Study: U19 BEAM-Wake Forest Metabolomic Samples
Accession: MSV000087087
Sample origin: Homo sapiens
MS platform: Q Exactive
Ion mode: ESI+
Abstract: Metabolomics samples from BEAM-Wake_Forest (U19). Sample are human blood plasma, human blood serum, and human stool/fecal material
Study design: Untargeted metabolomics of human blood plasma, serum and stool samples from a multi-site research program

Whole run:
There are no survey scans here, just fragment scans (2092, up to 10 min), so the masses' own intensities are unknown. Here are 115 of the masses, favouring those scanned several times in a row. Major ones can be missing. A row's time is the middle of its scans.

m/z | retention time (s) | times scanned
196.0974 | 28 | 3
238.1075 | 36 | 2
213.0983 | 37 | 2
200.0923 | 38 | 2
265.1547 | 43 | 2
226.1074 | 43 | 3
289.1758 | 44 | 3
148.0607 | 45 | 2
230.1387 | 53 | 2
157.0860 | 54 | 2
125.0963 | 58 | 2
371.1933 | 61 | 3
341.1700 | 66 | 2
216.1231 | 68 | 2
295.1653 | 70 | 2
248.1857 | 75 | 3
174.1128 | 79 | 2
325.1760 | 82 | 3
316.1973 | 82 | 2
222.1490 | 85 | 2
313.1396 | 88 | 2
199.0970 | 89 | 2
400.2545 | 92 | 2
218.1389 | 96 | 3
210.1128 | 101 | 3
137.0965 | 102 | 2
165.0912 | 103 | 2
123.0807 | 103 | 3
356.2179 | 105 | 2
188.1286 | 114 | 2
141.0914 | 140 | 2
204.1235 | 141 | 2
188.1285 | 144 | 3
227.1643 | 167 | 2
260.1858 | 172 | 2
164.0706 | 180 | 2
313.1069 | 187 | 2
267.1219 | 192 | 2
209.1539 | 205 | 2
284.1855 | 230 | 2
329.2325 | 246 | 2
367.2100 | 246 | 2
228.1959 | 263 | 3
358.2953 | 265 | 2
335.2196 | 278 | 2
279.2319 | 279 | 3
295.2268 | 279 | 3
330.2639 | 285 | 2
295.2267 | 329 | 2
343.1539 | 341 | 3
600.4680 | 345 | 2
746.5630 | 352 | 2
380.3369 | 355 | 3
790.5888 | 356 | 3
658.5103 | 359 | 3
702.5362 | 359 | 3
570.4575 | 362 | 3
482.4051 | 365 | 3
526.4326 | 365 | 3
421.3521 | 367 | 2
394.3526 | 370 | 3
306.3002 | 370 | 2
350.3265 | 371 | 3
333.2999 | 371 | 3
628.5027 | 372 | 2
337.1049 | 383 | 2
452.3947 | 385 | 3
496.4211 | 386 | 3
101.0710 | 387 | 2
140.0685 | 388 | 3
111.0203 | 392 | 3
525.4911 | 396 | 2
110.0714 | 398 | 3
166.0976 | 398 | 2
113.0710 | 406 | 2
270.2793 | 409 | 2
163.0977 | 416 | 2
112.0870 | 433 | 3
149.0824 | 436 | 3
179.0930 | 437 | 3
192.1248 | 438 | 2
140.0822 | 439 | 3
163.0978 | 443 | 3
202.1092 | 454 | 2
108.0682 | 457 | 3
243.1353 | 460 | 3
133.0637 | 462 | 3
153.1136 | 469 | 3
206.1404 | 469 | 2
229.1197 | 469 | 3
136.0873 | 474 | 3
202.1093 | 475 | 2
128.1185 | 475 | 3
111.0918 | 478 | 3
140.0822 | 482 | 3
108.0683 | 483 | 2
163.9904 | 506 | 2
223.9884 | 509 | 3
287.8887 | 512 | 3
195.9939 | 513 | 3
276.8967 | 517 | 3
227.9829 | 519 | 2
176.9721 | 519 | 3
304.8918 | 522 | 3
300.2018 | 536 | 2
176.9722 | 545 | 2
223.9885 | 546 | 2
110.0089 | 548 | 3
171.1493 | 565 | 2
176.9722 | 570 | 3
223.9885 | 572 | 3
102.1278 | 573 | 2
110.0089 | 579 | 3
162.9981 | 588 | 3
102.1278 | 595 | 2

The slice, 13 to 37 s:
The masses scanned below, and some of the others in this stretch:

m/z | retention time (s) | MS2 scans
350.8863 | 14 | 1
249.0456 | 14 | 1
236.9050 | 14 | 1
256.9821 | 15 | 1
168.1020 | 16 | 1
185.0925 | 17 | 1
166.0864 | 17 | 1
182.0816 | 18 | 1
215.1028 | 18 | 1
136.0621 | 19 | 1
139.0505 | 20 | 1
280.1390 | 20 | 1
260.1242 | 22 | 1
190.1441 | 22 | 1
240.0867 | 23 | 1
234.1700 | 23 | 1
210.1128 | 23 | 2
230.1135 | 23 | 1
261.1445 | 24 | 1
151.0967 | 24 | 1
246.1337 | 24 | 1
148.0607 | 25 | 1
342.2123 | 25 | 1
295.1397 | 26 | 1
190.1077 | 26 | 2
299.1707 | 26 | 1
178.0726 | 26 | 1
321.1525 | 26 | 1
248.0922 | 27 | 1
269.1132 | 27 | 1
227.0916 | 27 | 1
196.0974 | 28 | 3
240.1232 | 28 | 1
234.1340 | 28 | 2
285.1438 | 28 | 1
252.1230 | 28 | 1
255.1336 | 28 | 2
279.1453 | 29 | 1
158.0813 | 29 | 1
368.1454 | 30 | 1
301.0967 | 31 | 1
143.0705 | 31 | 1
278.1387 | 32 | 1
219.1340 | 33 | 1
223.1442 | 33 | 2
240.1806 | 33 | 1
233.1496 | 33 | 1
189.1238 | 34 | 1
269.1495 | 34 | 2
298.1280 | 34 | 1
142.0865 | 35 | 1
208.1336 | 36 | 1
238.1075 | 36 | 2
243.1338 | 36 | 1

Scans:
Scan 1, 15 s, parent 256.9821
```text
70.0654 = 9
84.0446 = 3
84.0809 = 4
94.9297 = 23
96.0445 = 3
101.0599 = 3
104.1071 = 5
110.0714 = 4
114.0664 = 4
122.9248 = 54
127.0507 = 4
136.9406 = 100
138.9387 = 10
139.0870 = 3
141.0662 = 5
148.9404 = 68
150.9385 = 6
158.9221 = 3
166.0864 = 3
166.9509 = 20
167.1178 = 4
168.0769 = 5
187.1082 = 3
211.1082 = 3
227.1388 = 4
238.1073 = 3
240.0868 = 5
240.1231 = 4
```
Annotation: Mass differences fit C6H10O5 to 94.9297.

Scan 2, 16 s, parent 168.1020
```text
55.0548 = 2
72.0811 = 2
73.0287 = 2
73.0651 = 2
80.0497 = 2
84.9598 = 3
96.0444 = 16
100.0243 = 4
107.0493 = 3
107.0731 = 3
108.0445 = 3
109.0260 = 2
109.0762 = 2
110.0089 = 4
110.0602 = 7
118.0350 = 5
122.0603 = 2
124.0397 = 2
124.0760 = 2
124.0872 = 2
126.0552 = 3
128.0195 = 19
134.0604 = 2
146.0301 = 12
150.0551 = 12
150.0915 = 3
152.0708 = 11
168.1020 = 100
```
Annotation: Composition C9H14NO2+; not identified further.

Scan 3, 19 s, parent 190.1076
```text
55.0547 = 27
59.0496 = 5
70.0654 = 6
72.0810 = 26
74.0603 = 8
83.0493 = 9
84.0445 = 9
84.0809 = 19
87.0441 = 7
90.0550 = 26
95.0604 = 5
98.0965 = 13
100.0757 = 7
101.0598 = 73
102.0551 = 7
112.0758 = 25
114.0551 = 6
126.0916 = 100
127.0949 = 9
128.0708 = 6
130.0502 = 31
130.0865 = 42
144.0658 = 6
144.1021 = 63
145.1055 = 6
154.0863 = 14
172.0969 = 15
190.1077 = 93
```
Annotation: Composition C8H16NO4+; not identified further. Likely class: Carboxylic acids and derivatives. This scan alone may not settle the call.
Peak formulas, by exact mass:
  55.0547: C4H7+
  59.0496: C3H7O+
  70.0654: C4H8N+
  72.0810: C4H10N+
  74.0603: C3H8NO+
  83.0493: C5H7O+
  84.0445: C4H6NO+
  84.0809: C5H10N+
  87.0441: C4H7O2+
  90.0550: C3H8NO2+
  98.0965: C6H12N+ (loss of C2H4O4)
  100.0757: C5H10NO+ (loss of C3H6O3)
  101.0598: C5H9O2+ (loss of C3H7NO2)
  102.0551: C4H8NO2+ (loss of C4H8O2)
  112.0758: C6H10NO+ (loss of C2H6O3)
  114.0551: C5H8NO2+ (loss of C3H8O2)
  126.0916: C7H12NO+ (loss of CH2O2 + H2O)
  128.0708: C6H10NO2+ (loss of C2H6O2)
  130.0502: C5H8NO3+ (loss of C3H8O)
  130.0865: C6H12NO2+ (loss of C2H4O2)
  144.0658: C6H10NO3+ (loss of C2H6O)
  144.1021: C7H14NO2+ (loss of CH2O2)
  154.0863: C8H12NO2+ (loss of 2 H2O)
  172.0969: C8H14NO3+ (loss of H2O)
  190.1077: C8H16NO4+ precursor

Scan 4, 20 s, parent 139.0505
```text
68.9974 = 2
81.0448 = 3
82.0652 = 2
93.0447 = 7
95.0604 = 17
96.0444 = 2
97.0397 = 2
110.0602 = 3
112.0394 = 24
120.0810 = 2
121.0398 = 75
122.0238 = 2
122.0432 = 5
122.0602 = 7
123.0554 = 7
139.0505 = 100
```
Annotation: Likely Urocanic acid, O=C(O)C=Cc1cnc[nH]1 (C6H6N2O2, [M+H]+).
Candidates for C6H6N2O2 [M+H]+, with the chance of each:
  Urocanic acid, O=C(O)C=Cc1cnc[nH]1 (88%)
  other (12%)
Peak formulas, by exact mass:
  93.0447: C5H5N2+ (loss of CH2O2)
  95.0604: C5H7N2+ (loss of CO2)
  112.0394: C5H6NO2+ (loss of HCN)
  121.0398: C6H5N2O+ (loss of H2O)
  139.0505: C6H7N2O2+ precursor

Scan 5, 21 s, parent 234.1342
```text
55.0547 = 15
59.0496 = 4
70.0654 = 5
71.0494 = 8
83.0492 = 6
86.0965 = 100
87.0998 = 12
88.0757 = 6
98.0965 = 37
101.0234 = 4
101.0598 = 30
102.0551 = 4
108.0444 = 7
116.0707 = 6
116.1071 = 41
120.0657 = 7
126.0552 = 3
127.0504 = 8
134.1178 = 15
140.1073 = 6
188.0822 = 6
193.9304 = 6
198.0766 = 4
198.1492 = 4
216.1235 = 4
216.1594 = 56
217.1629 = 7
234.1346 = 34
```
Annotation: Likely formula C10H19NO5 ([M+H]+, ion C10H20NO5+).
Peak formulas, by exact mass:
  55.0547: C4H7+
  59.0496: C3H7O+
  70.0654: C4H8N+
  71.0494: C4H7O+
  83.0492: C5H7O+
  86.0965: C5H12N+
  88.0757: C4H10NO+
  98.0965: C6H12N+
  101.0598: C5H9O2+
  102.0551: C4H8NO2+
  108.0444: C6H6NO+
  116.0707: C5H10NO2+
  116.1071: C6H14NO+
  120.0657: C4H10NO3+
  134.1178: C6H16NO2+
  140.1073: C8H14NO+ (loss of C2H6O4)
  216.1235: C10H18NO4+ (loss of H2O)
  234.1346: C10H20NO5+ precursor

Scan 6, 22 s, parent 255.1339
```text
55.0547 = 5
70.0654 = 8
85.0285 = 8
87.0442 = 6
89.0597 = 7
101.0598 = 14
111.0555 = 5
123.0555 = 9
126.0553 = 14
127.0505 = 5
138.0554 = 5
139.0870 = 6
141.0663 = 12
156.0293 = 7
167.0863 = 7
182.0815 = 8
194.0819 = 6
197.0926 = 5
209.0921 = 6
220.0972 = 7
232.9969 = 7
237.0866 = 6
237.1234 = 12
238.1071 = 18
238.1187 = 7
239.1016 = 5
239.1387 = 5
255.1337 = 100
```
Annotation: Tentative composition C12H19N2O4+.
Peak formulas, by exact mass:
  55.0547: C4H7+
  70.0654: C4H8N+
  85.0285: C4H5O2+
  87.0442: C4H7O2+
  89.0597: C4H9O2+
  101.0598: C5H9O2+
  111.0555: C5H7N2O+
  123.0555: C6H7N2O+
  126.0553: C6H8NO2+
  127.0505: C5H7N2O2+
  138.0554: C7H8NO2+
  139.0870: C7H11N2O+
  141.0663: C6H9N2O2+
  156.0293: C6H6NO4+ (loss of C6H13N)
  182.0815: C9H12NO3+ (loss of C3H7NO)
  194.0819: C10H12NO3+ (loss of C2H7NO)
  197.0926: C9H13N2O3+ (loss of C3H6O)
  209.0921: C10H13N2O3+ (loss of C2H6O)
  220.0972: C12H14NO3+ (loss of H2O + NH3)
  237.1234: C12H17N2O3+ (loss of H2O)
  238.1071: C12H16NO4+ (loss of NH3)
  255.1337: C12H19N2O4+ precursor

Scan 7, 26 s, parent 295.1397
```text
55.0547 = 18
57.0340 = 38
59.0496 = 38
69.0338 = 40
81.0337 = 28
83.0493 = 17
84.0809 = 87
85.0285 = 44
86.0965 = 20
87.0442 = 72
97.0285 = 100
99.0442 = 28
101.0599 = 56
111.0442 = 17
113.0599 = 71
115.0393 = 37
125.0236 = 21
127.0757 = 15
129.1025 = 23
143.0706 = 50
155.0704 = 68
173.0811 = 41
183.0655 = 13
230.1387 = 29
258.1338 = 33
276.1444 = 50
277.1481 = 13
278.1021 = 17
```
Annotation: Low-mass fragments fit 173.0811 C8H13O4+, 143.0706 C7H11O3+, 129.1025 C6H13N2O+, 127.0757 C7H11O2+, 115.0393 C5H7O3+, 113.0599 C6H9O2+, 101.0599 C5H9O2+, 99.0442 C5H7O2+, 87.0442 C4H7O2+, 86.0965 C5H12N+, 85.0285 C4H5O2+, 84.0809 C5H10N+, 83.0493 C5H7O+, 81.0337 C5H5O+, 69.0338 C4H5O+, 59.0496 C3H7O+, 57.0340 C3H5O+, 55.0547 C4H7+. Tentative formulas, best first: C13H19N4O4+, score 0.16.

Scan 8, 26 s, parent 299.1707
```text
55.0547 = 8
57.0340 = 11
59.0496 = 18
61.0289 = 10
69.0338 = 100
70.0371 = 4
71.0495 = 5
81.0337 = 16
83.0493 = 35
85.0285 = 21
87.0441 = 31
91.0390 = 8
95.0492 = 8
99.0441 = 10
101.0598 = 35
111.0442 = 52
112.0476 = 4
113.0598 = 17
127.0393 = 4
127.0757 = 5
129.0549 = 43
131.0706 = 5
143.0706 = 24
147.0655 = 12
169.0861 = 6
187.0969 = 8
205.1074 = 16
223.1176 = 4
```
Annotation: Tentative composition C12H27O8+.
Peak formulas, by exact mass:
  55.0547: C4H7+
  57.0340: C3H5O+
  59.0496: C3H7O+
  61.0289: C2H5O2+
  69.0338: C4H5O+
  71.0495: C4H7O+
  81.0337: C5H5O+
  83.0493: C5H7O+
  85.0285: C4H5O2+
  87.0441: C4H7O2+
  91.0390: C3H7O3+
  95.0492: C6H7O+
  99.0441: C5H7O2+
  101.0598: C5H9O2+
  111.0442: C6H7O2+
  113.0598: C6H9O2+
  127.0757: C7H11O2+
  129.0549: C6H9O3+
  131.0706: C6H11O3+
  143.0706: C7H11O3+
  147.0655: C6H11O4+
  169.0861: C9H13O3+
  187.0969: C9H15O4+
  205.1074: C9H17O5+
  223.1176: C9H19O6+ (loss of C3H8O2)

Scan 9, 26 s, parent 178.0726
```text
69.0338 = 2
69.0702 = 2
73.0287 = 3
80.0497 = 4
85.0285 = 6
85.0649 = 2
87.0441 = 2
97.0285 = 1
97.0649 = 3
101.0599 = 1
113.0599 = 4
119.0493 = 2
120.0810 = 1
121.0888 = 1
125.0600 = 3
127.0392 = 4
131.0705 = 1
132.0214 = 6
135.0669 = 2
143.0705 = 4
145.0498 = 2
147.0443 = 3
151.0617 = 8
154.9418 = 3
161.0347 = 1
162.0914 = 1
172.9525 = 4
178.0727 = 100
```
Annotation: Mass differences fit HCN to 151.0617, HNCO to 135.0669. Low-mass fragments fit 151.0617 C6H7N4O+, 145.0498 C6H9O4+, 135.0669 C6H7N4+, 131.0705 C6H11O3+, 125.0600 C7H9O2+, 120.0810 C8H10N+, 113.0599 C6H9O2+, 101.0599 C5H9O2+, 97.0649 C6H9O+, 87.0441 C4H7O2+, 85.0649 C5H9O+, 85.0285 C4H5O2+, 73.0287 C3H5O2+, 69.0702 C5H9+, 69.0338 C4H5O+.

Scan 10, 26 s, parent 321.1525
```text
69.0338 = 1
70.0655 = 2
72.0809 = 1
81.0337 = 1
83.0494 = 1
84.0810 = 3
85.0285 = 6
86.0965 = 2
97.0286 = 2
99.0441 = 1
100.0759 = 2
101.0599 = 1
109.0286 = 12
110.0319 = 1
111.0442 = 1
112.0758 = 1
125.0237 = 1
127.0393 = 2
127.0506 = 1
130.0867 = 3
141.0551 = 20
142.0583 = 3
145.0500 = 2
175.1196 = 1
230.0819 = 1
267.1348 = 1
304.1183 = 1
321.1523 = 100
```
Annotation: Low-mass fragments fit 141.0551 C7H9O3+, 130.0867 C6H12NO2+, 127.0393 C6H7O3+, 111.0442 C6H7O2+, 109.0286 C6H5O2+, 100.0759 C5H10NO+, 97.0286 C5H5O2+, 86.0965 C5H12N+, 85.0285 C4H5O2+, 84.0810 C5H10N+, 81.0337 C5H5O+, 70.0655 C4H8N+, 69.0338 C4H5O+.

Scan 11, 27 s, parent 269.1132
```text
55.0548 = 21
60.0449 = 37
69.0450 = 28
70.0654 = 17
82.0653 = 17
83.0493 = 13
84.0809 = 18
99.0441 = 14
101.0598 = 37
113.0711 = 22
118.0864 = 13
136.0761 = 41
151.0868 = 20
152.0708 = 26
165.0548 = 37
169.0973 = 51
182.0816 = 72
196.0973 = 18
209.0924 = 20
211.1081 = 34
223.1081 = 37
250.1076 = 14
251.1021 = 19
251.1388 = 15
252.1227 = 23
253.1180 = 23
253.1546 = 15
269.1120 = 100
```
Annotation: [M+H]+ of C12H16N2O5; probably Ser-Tyr, NC(CO)C(=O)NC(Cc1ccc(O)cc1)C(=O)O or a near isomer. Likely class: Carboxylic acids and derivatives.
Peak formulas, by exact mass:
  55.0548: C4H7+
  60.0449: C2H6NO+
  69.0450: C3H5N2+
  70.0654: C4H8N+
  82.0653: C5H8N+
  83.0493: C5H7O+
  84.0809: C5H10N+
  99.0441: C5H7O2+
  101.0598: C5H9O2+
  113.0711: C5H9N2O+
  118.0864: C5H12NO2+
  136.0761: C8H10NO+
  151.0868: C8H11N2O+
  152.0708: C8H10NO2+
  165.0548: C9H9O3+
  169.0973: C8H13N2O2+
  182.0816: C9H12NO3+ (loss of C3H5NO2)
  196.0973: C10H14NO3+ (loss of C2H3NO2)
  209.0924: C10H13N2O3+ (loss of C2H4O2)
  211.1081: C10H15N2O3+ (loss of C2H2O2)
  223.1081: C11H15N2O3+ (loss of CH2O2)
  251.1021: C12H15N2O4+ (loss of H2O)
  269.1120: C12H17N2O5+ precursor

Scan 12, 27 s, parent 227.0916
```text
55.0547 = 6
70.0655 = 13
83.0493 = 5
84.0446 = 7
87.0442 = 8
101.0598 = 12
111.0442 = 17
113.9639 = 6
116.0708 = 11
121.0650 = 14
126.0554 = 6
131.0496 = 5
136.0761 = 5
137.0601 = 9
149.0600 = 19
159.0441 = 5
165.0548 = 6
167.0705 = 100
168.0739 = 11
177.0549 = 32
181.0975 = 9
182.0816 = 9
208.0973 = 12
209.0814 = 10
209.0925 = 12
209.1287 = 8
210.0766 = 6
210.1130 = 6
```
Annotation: Mass differences fit C2H4O2 to 167.0705. Low-mass fragments fit 137.0601 C8H9O2+, 121.0650 C8H9O+, 116.0708 C5H10NO2+, 111.0442 C6H7O2+, 101.0598 C5H9O2+, 87.0442 C4H7O2+, 84.0446 C4H6NO+, 83.0493 C5H7O+, 70.0655 C4H8N+, 55.0547 C4H7+.

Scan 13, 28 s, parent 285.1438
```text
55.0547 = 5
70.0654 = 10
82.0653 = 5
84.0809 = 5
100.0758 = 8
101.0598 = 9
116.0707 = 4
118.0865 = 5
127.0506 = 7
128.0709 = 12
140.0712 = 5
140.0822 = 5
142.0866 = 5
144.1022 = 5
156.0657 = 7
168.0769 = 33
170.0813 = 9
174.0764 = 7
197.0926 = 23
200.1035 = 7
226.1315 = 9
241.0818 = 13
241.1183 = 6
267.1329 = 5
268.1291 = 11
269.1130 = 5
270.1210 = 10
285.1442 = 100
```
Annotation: Tentative composition C13H21N2O5+. This scan alone may not settle the call.
Peak formulas, by exact mass:
  55.0547: C4H7+
  70.0654: C4H8N+
  82.0653: C5H8N+
  84.0809: C5H10N+
  100.0758: C5H10NO+
  101.0598: C5H9O2+
  116.0707: C5H10NO2+
  118.0865: C5H12NO2+
  127.0506: C5H7N2O2+
  128.0709: C6H10NO2+
  140.0712: C7H10NO2+
  142.0866: C7H12NO2+
  144.1022: C7H14NO2+
  156.0657: C7H10NO3+
  174.0764: C7H12NO4+
  197.0926: C9H13N2O3+ (loss of C4H8O2)
  226.1315: C11H18N2O3+•
  241.0818: C10H13N2O5+ (loss of C3H8)
  241.1183: C11H17N2O4+ (loss of C2H4O)
  269.1130: C12H17N2O5+ (loss of CH4)
  270.1210: C12H18N2O5+•
  285.1442: C13H21N2O5+ precursor

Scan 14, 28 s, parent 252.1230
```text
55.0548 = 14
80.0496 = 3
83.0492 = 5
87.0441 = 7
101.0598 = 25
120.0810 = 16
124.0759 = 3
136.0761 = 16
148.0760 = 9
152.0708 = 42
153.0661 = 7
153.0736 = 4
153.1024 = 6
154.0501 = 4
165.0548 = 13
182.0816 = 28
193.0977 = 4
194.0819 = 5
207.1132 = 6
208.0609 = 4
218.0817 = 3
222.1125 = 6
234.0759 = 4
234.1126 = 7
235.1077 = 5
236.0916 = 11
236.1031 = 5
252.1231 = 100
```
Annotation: Composition C13H18NO4+; not identified further.
Peak formulas, by exact mass:
  55.0548: C4H7+
  80.0496: C5H6N+
  83.0492: C5H7O+
  87.0441: C4H7O2+
  101.0598: C5H9O2+
  120.0810: C8H10N+
  124.0759: C7H10NO+
  136.0761: C8H10NO+
  148.0760: C9H10NO+
  152.0708: C8H10NO2+
  154.0501: C7H8NO3+ (loss of C6H10O)
  165.0548: C9H9O3+ (loss of C4H9NO)
  182.0816: C9H12NO3+ (loss of C4H6O)
  194.0819: C10H12NO3+ (loss of C3H6O)
  208.0609: C10H10NO4+ (loss of C3H8)
  218.0817: C12H12NO3+
  222.1125: C12H16NO3+ (loss of CH2O)
  234.1126: C13H16NO3+ (loss of H2O)
  236.0916: C12H14NO4+ (loss of CH4)
  252.1231: C13H18NO4+ precursor

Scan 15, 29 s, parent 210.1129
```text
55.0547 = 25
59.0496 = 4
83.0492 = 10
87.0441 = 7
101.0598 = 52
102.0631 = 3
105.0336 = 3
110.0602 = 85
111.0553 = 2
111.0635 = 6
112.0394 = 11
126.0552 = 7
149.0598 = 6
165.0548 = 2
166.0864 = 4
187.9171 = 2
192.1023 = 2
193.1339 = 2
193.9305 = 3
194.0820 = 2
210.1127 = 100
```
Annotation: Composition C11H16NO3+; not identified further.
Candidates for C11H15NO3 [M+H]+, with the chance of each:
  5-(4-methyl-2-oxo-1-pyridinyl)pentanoic acid, Cc1ccn(CCCCC(=O)O)c(=O)c1 (6%)
  5-(3-methyl-2-oxo-1-pyridinyl)pentanoic acid, Cc1cccn(CCCCC(=O)O)c1=O (4%)
  other (90%)
Peak formulas, by exact mass:
  55.0547: C4H7+
  59.0496: C3H7O+
  83.0492: C5H7O+
  87.0441: C4H7O2+
  101.0598: C5H9O2+
  110.0602: C6H8NO+
  112.0394: C5H6NO2+ (loss of C6H10O)
  126.0552: C6H8NO2+ (loss of C5H8O)
  149.0598: C9H9O2+ (loss of C2H7NO)
  166.0864: C9H12NO2+ (loss of C2H4O)
  210.1127: C11H16NO3+ precursor

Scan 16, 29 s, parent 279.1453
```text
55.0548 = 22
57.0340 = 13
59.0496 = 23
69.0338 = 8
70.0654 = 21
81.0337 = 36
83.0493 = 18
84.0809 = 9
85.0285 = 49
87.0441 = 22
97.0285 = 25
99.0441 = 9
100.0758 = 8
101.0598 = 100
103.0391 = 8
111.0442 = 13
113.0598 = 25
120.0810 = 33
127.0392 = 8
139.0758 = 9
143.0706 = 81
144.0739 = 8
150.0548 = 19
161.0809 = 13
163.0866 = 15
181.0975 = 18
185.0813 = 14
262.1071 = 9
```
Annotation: Tentative formulas, best first: C13H19N4O3+, score 0.59. If right, neutral C13H18N4O3, [M+H]+. Assuming C13H19N4O3+: peaks explained: 181.0975 C9H13N2O2+, 163.0866 C9H11N2O+, 150.0548 C8H8NO2+, 143.0706 C7H11O3+, 139.0758 C8H11O2+, 127.0392 C6H7O3+, 120.0810 C8H10N+, 113.0598 C6H9O2+, 111.0442 C6H7O2+, 103.0391 C4H7O3+, 101.0598 C5H9O2+, 100.0758 C5H10NO+, 99.0441 C5H7O2+, 97.0285 C5H5O2+, 87.0441 C4H7O2+, 85.0285 C4H5O2+, 84.0809 C5H10N+, 83.0493 C5H7O+, 81.0337 C5H5O+, 70.0654 C4H8N+, 69.0338 C4H5O+, 59.0496 C3H7O+, 57.0340 C3H5O+, 55.0548 C4H7+.

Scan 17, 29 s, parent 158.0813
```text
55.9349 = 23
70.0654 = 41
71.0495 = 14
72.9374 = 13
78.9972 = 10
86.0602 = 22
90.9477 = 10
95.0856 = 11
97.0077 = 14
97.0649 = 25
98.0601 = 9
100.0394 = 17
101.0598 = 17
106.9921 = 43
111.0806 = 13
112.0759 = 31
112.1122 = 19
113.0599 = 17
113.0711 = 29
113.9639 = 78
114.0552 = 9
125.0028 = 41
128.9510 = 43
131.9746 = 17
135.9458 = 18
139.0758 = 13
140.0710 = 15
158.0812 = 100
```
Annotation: Composition C7H12NO3+; not identified further. This scan alone may not settle the call. Much of the strong signal is not assigned to this ion.

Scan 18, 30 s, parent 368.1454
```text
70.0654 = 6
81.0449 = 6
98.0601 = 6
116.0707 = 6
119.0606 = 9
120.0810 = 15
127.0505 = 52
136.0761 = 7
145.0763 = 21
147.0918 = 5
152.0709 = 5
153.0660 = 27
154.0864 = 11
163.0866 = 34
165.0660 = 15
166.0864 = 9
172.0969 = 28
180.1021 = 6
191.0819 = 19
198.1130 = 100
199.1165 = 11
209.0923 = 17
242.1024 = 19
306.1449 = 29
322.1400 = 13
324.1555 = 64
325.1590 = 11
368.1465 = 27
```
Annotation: Likely formula C16H21N3O7 ([M+H]+, ion C16H22N3O7+).
Peak formulas, by exact mass:
  70.0654: C4H8N+
  81.0449: C4H5N2+
  98.0601: C5H8NO+
  116.0707: C5H10NO2+
  119.0606: C7H7N2+
  120.0810: C8H10N+
  127.0505: C5H7N2O2+
  136.0761: C8H10NO+
  145.0763: C9H9N2+
  147.0918: C9H11N2+
  152.0709: C8H10NO2+
  153.0660: C7H9N2O2+
  154.0864: C8H12NO2+
  163.0866: C9H11N2O+
  165.0660: C8H9N2O2+
  166.0864: C9H12NO2+
  172.0969: C8H14NO3+
  180.1021: C10H14NO2+
  191.0819: C10H11N2O2+
  198.1130: C10H16NO3+
  209.0923: C10H13N2O3+
  242.1024: C11H16NO5+
  306.1449: C15H20N3O4+ (loss of CH2O3)
  322.1400: C15H20N3O5+ (loss of CH2O2)
  324.1555: C15H22N3O5+ (loss of CO2)
  368.1465: C16H22N3O7+ precursor

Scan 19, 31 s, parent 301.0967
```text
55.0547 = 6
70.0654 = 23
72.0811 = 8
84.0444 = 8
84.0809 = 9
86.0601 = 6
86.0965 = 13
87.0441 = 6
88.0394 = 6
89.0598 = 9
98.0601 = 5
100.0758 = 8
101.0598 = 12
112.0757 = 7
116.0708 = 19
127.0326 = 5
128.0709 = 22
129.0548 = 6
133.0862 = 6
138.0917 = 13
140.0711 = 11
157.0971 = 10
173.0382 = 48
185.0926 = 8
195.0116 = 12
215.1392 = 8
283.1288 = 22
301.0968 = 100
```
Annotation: Low-mass fragments fit 157.0971 C7H13N2O2+, 140.0711 C7H10NO2+, 138.0917 C8H12NO+, 133.0862 C6H13O3+, 129.0548 C6H9O3+, 128.0709 C6H10NO2+, 116.0708 C5H10NO2+, 112.0757 C6H10NO+, 101.0598 C5H9O2+, 100.0758 C5H10NO+, 98.0601 C5H8NO+, 89.0598 C4H9O2+, 88.0394 C3H6NO2+, 87.0441 C4H7O2+, 86.0965 C5H12N+, 86.0601 C4H8NO+, 84.0809 C5H10N+, 84.0444 C4H6NO+, 72.0811 C4H10N+, 70.0654 C4H8N+, 55.0547 C4H7+.

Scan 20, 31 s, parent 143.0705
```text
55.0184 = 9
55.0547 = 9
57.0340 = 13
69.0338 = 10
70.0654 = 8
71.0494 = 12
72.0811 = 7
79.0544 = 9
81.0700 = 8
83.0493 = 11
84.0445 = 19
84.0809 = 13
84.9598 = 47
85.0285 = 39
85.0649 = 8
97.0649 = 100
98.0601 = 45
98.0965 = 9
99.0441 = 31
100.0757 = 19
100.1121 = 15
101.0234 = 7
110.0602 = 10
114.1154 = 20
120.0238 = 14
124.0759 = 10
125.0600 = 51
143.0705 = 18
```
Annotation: Mass differences fit H2O to 125.0600, CH2O2 to 97.0649, C2H4O2 to 83.0493. Low-mass fragments fit 125.0600 C7H9O2+, 101.0234 C4H5O3+, 99.0441 C5H7O2+, 98.0601 C5H8NO+, 97.0649 C6H9O+, 85.0649 C5H9O+, 85.0285 C4H5O2+, 84.0445 C4H6NO+, 83.0493 C5H7O+, 81.0700 C6H9+, 79.0544 C6H7+, 71.0494 C4H7O+, 70.0654 C4H8N+, 69.0338 C4H5O+, 57.0340 C3H5O+, 55.0547 C4H7+, 55.0184 C3H3O+.

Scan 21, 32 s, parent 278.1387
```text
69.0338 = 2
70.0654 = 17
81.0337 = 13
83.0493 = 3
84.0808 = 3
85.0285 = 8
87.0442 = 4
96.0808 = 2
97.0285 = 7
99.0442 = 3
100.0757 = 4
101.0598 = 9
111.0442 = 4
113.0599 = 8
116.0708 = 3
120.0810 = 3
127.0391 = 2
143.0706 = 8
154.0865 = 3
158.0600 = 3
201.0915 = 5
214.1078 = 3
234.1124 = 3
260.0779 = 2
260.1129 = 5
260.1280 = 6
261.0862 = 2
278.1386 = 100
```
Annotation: Composition C15H20NO4+; not identified further. This scan alone may not settle the call.
Peak formulas, by exact mass:
  69.0338: C4H5O+
  70.0654: C4H8N+
  81.0337: C5H5O+
  83.0493: C5H7O+
  84.0808: C5H10N+
  85.0285: C4H5O2+
  87.0442: C4H7O2+
  96.0808: C6H10N+
  97.0285: C5H5O2+
  99.0442: C5H7O2+
  100.0757: C5H10NO+
  101.0598: C5H9O2+
  111.0442: C6H7O2+
  113.0599: C6H9O2+
  116.0708: C5H10NO2+
  120.0810: C8H10N+
  127.0391: C6H7O3+
  143.0706: C7H11O3+
  154.0865: C8H12NO2+
  158.0600: C10H8NO+
  201.0915: C13H13O2+ (loss of C2H7NO2)
  214.1078: C10H16NO4+ (loss of C5H4)
  234.1124: C13H16NO3+ (loss of C2H4O)
  260.1280: C15H18NO3+ (loss of H2O)
  278.1386: C15H20NO4+ precursor

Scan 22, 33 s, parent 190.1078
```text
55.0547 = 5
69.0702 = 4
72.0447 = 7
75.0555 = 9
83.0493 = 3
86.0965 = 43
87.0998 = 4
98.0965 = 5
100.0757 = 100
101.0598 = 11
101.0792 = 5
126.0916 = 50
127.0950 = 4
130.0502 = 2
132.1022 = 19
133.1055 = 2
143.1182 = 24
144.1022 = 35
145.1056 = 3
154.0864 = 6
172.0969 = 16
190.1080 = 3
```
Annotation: Composition C8H16NO4+; not identified further.
Peak formulas, by exact mass:
  55.0547: C4H7+
  72.0447: C3H6NO+
  86.0965: C5H12N+
  98.0965: C6H12N+ (loss of C2H4O4)
  100.0757: C5H10NO+ (loss of C3H6O3)
  101.0598: C5H9O2+ (loss of C3H7NO2)
  126.0916: C7H12NO+ (loss of CH2O2 + H2O)
  132.1022: C6H14NO2+ (loss of C2H2O2)
  144.1022: C7H14NO2+ (loss of CH2O2)
  154.0864: C8H12NO2+ (loss of 2 H2O)
  172.0969: C8H14NO3+ (loss of H2O)
  190.1080: C8H16NO4+ precursor

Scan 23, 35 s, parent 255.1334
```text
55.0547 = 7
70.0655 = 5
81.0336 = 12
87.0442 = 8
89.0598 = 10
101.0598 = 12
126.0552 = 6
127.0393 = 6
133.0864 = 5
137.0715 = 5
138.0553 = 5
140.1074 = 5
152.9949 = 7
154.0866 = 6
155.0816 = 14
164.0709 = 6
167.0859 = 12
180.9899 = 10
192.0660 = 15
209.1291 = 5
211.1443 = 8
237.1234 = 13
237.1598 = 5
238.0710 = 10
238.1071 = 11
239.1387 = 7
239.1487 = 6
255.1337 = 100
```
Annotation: Tentative composition C12H19N2O4+. This scan alone may not settle the call.
Peak formulas, by exact mass:
  55.0547: C4H7+
  70.0655: C4H8N+
  81.0336: C5H5O+
  87.0442: C4H7O2+
  89.0598: C4H9O2+
  101.0598: C5H9O2+
  126.0552: C6H8NO2+
  127.0393: C6H7O3+
  133.0864: C6H13O3+
  137.0715: C7H9N2O+
  138.0553: C7H8NO2+
  140.1074: C8H14NO+
  154.0866: C8H12NO2+
  155.0816: C7H11N2O2+
  164.0709: C9H10NO2+ (loss of C3H9NO2)
  192.0660: C10H10NO3+
  209.1291: C11H17N2O2+ (loss of CH2O2)
  211.1443: C11H19N2O2+ (loss of CO2)
  237.1234: C12H17N2O3+ (loss of H2O)
  238.1071: C12H16NO4+ (loss of NH3)
  255.1337: C12H19N2O4+ precursor

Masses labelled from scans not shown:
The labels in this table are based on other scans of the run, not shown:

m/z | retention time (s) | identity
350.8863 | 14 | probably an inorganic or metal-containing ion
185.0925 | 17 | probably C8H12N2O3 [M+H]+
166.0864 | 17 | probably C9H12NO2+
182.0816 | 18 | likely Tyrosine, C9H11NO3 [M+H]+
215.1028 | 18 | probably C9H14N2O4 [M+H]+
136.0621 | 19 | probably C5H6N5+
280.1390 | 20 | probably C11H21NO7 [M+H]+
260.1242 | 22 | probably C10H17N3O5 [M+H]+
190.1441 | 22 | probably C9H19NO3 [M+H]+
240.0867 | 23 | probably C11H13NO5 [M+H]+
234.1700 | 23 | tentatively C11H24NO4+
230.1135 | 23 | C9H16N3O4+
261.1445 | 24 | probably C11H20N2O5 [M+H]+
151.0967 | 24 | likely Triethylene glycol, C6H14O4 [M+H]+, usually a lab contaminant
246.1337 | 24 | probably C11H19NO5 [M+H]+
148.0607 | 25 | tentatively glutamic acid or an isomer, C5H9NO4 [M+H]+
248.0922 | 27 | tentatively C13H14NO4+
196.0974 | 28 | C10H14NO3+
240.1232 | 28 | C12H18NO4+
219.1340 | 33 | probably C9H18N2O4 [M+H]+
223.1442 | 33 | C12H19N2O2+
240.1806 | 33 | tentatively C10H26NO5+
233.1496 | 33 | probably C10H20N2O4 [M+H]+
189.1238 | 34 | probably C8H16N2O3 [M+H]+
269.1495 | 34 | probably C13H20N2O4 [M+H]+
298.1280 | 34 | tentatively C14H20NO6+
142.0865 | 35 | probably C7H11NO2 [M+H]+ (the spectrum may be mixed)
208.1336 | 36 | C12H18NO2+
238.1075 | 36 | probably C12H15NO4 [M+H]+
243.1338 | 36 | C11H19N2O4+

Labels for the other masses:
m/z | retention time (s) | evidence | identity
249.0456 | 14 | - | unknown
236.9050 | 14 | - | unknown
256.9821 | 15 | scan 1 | unknown
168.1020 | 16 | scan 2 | probably C9H14NO2+
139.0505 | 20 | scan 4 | likely Urocanic acid, C6H6N2O2 [M+H]+
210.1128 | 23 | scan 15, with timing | probably [M+H-2H2O]+ of the molecule that gives 246.1337 (C11H19NO5)
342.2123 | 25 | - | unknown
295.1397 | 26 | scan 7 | unknown
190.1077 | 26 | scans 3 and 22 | probably C8H16NO4+
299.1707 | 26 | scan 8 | tentatively C12H27O8+
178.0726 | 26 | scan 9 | unknown
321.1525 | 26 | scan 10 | unknown
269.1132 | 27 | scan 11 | likely Ser-Tyr or an isomer, C12H16N2O5 [M+H]+
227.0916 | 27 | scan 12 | unknown
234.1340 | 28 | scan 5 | probably C10H19NO5 [M+H]+
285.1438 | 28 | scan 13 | tentatively C13H21N2O5+
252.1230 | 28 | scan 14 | C13H18NO4+
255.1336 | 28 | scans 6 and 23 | tentatively C12H19N2O4+
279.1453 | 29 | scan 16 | unknown
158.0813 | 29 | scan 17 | probably C7H12NO3+ (the spectrum may be mixed)
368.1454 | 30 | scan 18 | probably C16H21N3O7 [M+H]+
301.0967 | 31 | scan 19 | unknown
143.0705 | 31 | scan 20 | unknown
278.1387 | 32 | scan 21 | probably C15H20NO4+

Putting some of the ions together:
- At 24 s, 2 masses probably come from one molecule, C11H19NO5: 246.1337 [M+H]+ and 210.1128 [M+H-2H2O]+.